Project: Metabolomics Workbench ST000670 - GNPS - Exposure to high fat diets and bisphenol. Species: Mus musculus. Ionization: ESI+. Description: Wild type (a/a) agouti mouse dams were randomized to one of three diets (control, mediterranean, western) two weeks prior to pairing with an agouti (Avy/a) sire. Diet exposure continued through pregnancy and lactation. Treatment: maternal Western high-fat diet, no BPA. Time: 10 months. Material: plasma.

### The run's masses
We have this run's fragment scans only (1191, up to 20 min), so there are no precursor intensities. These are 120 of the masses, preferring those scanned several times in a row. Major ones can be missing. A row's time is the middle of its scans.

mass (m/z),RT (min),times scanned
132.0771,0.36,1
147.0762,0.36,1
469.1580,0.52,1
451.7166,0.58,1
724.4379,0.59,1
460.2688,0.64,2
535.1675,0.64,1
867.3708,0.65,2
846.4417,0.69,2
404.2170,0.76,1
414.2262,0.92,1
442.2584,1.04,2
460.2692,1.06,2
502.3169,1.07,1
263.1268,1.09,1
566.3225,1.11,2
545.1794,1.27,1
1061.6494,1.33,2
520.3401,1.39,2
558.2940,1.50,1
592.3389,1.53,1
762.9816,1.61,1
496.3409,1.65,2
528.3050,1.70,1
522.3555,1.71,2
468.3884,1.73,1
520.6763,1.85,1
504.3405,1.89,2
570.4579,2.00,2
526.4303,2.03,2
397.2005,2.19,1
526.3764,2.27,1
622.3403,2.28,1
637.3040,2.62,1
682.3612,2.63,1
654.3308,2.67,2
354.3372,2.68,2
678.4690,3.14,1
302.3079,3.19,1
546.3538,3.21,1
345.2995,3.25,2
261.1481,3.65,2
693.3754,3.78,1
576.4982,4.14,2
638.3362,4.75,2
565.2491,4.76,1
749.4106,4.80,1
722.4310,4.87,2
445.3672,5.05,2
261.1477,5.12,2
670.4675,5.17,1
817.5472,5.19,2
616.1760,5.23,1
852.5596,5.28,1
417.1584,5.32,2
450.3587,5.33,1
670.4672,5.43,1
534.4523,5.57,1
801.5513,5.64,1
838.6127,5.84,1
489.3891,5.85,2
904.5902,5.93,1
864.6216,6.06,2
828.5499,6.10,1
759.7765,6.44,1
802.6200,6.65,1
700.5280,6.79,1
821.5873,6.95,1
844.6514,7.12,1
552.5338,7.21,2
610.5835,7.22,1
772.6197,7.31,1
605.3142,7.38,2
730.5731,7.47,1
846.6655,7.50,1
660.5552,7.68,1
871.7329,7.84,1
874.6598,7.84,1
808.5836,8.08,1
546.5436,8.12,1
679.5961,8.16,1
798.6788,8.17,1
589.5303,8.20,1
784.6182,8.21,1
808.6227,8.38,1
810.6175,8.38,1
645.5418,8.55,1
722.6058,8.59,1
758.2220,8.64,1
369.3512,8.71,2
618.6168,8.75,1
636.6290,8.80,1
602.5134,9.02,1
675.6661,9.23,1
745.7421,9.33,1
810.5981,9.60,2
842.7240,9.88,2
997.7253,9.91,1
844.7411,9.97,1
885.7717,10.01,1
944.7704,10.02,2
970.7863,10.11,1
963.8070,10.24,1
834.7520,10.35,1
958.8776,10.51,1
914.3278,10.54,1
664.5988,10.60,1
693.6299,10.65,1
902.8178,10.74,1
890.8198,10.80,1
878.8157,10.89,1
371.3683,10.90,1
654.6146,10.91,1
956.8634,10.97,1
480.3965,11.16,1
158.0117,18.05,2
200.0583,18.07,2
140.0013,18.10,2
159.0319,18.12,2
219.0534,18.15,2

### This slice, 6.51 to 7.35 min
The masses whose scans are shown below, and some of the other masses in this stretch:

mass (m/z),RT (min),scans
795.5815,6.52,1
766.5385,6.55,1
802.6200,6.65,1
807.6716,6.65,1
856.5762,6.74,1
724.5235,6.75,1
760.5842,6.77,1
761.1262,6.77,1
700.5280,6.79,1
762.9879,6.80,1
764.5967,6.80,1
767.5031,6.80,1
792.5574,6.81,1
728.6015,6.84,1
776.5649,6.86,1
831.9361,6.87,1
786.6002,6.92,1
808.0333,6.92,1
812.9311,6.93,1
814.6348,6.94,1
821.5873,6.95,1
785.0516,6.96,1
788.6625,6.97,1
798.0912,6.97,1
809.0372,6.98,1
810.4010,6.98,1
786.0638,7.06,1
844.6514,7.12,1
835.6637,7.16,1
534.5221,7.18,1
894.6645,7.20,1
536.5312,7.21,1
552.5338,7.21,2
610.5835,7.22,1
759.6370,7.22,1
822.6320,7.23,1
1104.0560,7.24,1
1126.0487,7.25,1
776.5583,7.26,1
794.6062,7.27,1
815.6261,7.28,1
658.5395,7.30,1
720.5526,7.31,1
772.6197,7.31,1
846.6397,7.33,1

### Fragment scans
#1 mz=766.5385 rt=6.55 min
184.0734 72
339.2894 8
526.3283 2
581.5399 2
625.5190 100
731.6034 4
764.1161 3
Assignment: Composition C43H77NO8P+; not identified further. Estimated probability 1.00. Class: Glycerophospholipids.

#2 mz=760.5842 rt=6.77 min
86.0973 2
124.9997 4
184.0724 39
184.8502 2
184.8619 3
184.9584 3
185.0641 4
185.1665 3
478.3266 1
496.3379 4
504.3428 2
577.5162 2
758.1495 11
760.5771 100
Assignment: PC 34:1, C42H82NO8P, [M+H]+; phosphatidylcholine by its class-specific fragments.

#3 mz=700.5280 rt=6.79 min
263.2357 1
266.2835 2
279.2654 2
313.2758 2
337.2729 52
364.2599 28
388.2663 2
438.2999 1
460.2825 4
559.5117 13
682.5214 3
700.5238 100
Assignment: Precursor loses C2H8NO4P to 559.5117. Fragment formulas: 559.5117 C37H67O3+, 460.2825 C23H43NO6P+, 364.2599 C18H39NO4P+, 337.2729 C21H37O3+. Tentatively the lipid PE O-34:3 (C39H74NO7P, [M+H]+). Estimated probability 0.58.

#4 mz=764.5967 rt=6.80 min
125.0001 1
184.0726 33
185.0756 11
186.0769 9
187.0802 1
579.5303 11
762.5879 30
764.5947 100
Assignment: Best ion formula, uncertain: C43H84NNaO6P+. This ion alone may not settle the call.

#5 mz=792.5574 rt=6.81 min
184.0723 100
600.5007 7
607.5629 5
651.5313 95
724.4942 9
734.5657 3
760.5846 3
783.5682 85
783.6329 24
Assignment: Best ion formula, uncertain: C45H79NO8P+. A better scan would help confirm this.

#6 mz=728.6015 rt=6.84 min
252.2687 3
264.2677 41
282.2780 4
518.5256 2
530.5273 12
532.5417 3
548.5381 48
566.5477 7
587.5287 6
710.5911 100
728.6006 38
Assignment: Level 3: HexCer 18:1;O2/18:0 | C42H81NO8 | [M+H]+. Double-bond positions are not determined.

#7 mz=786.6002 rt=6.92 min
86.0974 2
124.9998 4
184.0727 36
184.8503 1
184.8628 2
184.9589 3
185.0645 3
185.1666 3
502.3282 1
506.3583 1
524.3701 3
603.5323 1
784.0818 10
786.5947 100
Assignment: Fragments: 524.3701 C26H55NO7P+, 184.0727 C5H15NO4P+, 124.9998 C2H6O4P+, 86.0974 C5H12N+. Lipid: PC 36:2 (C44H84NO8P, [M+H]+).

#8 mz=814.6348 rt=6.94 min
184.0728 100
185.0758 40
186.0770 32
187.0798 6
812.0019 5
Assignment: Level 3: PC 38:2 | C46H88NO8P | [M+H]+.

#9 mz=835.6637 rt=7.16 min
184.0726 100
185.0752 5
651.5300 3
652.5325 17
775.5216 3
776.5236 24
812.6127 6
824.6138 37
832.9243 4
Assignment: Tentatively the lipid SM 44:5;O2 (C49H91N2O6P, [M+H]+). Estimated probability 0.69.

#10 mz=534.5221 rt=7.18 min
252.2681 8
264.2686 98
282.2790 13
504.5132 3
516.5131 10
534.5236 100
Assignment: Composition C35H68NO2+; not identified further. Estimated probability 1.00.

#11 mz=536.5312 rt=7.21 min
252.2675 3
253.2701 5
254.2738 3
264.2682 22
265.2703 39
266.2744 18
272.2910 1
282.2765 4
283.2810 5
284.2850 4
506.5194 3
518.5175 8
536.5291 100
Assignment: Precursor loses H2O to 518.5175. Best ion formula, uncertain: C35H68NO2+. What was isolated is the M+2 isotope of that ion.

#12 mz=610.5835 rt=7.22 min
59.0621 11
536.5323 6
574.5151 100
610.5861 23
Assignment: Likely inorganic or metal-containing ion. Estimated probability 0.80.

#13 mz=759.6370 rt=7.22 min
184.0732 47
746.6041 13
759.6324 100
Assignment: Lipid: SM 38:1;O2 (C43H87N2O6P, [M+H]+).

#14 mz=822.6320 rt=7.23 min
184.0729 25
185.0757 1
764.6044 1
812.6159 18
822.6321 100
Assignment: Tentatively the lipid PC O-40:5 (C48H88NO7P, [M+H]+). Estimated probability 0.61.

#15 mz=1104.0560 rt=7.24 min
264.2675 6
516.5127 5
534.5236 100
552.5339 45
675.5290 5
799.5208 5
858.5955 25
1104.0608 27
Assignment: Assigned product ions: 516.5127 C35H66NO+, 264.2675 C18H34N+. Best ion formula, uncertain: C70H139N2O6+. Some main peaks are unassigned, so the spectrum may be mixed.

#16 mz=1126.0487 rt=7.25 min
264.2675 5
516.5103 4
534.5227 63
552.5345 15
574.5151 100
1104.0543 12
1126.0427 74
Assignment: Best ion formula, uncertain: C70H138N2NaO6+. Some main peaks are unassigned, so the spectrum may be mixed.

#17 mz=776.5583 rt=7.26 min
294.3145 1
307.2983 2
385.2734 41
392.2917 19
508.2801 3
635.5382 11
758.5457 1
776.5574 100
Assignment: Precursor loses C2H8NO4P to 635.5382. Tentatively the lipid PE O-40:7 (C45H78NO7P, [M+H]+). Estimated probability 0.51.

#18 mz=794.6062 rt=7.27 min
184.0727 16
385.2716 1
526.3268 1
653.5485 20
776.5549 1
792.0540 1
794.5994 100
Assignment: ether phosphatidylcholine; PC O-38:5; C46H84NO7P; [M+H]+.

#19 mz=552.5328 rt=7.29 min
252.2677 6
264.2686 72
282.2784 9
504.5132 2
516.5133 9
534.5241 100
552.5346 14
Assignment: Fragments: 534.5241 C35H68NO2+, 264.2686 C18H34N+. Cer 18:1;O2/17:0, C35H69NO3, [M+H]+; ceramide by its class-specific fragments.

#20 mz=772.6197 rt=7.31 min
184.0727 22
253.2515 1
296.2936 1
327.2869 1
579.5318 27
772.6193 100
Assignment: Fragment formulas: 579.5318 C37H71O4+, 253.2515 C17H33O+, 184.0727 C5H15NO4P+. Level 3: PC O-36:2 | C44H86NO7P | [M+H]+.

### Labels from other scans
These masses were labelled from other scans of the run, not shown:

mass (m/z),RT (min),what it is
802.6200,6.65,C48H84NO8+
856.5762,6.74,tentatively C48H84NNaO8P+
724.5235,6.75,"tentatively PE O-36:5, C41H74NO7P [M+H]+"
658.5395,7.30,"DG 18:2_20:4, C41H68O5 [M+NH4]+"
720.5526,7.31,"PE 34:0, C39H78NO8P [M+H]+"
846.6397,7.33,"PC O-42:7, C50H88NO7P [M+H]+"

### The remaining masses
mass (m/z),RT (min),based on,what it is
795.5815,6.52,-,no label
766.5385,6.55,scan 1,C43H77NO8P+
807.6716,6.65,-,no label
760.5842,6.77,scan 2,"PC 34:1, C42H82NO8P [M+H]+"
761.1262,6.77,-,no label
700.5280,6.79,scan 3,"tentatively PE O-34:3, C39H74NO7P [M+H]+"
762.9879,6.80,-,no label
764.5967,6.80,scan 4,tentatively C43H84NNaO6P+
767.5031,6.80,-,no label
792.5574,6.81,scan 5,tentatively C45H79NO8P+
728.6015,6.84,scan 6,"HexCer 18:1;O2/18:0, C42H81NO8 [M+H]+"
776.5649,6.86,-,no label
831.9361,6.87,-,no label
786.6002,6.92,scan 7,"PC 36:2, C44H84NO8P [M+H]+"
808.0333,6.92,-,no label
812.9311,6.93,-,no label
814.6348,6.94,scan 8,"PC 38:2, C46H88NO8P [M+H]+"
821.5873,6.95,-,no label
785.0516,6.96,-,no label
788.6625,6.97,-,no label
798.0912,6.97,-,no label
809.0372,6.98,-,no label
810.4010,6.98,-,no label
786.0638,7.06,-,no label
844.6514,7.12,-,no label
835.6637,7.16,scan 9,"tentatively SM 44:5;O2, C49H91N2O6P [M+H]+"
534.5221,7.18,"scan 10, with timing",probably [M+H-H2O]+ of the molecule that gives 552.5338 (Cer 18:1;O2/17:0)
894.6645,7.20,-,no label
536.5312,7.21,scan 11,perhaps an isotope peak of C35H68NO2+
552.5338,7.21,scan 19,"Cer 18:1;O2/17:0, C35H69NO3 [M+H]+"
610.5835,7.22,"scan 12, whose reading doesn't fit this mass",no label
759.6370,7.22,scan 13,"SM 38:1;O2, C43H87N2O6P [M+H]+"
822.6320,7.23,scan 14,"tentatively PC O-40:5, C48H88NO7P [M+H]+"
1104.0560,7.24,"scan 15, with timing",probably [2M+H]+ of the molecule that gives 552.5338 (Cer 18:1;O2/17:0)
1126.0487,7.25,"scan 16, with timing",probably [2M+Na]+ of the molecule that gives 552.5338 (Cer 18:1;O2/17:0)
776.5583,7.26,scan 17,"tentatively PE O-40:7, C45H78NO7P [M+H]+"
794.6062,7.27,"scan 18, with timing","PC O-38:5, C46H84NO7P [M+H]+, though it may just be [M+Na]+ of the molecule that gives 772.6197 (PC O-36:2)"
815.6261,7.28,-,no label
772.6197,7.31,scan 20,"PC O-36:2, C44H86NO7P [M+H]+"

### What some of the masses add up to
- At 7.21 min, 4 masses probably come from one molecule, Cer 18:1;O2/17:0 (C35H69NO3): 552.5338 [M+H]+, 534.5221 [M+H-H2O]+, 1104.0560 [2M+H]+ and 1126.0487 [2M+Na]+.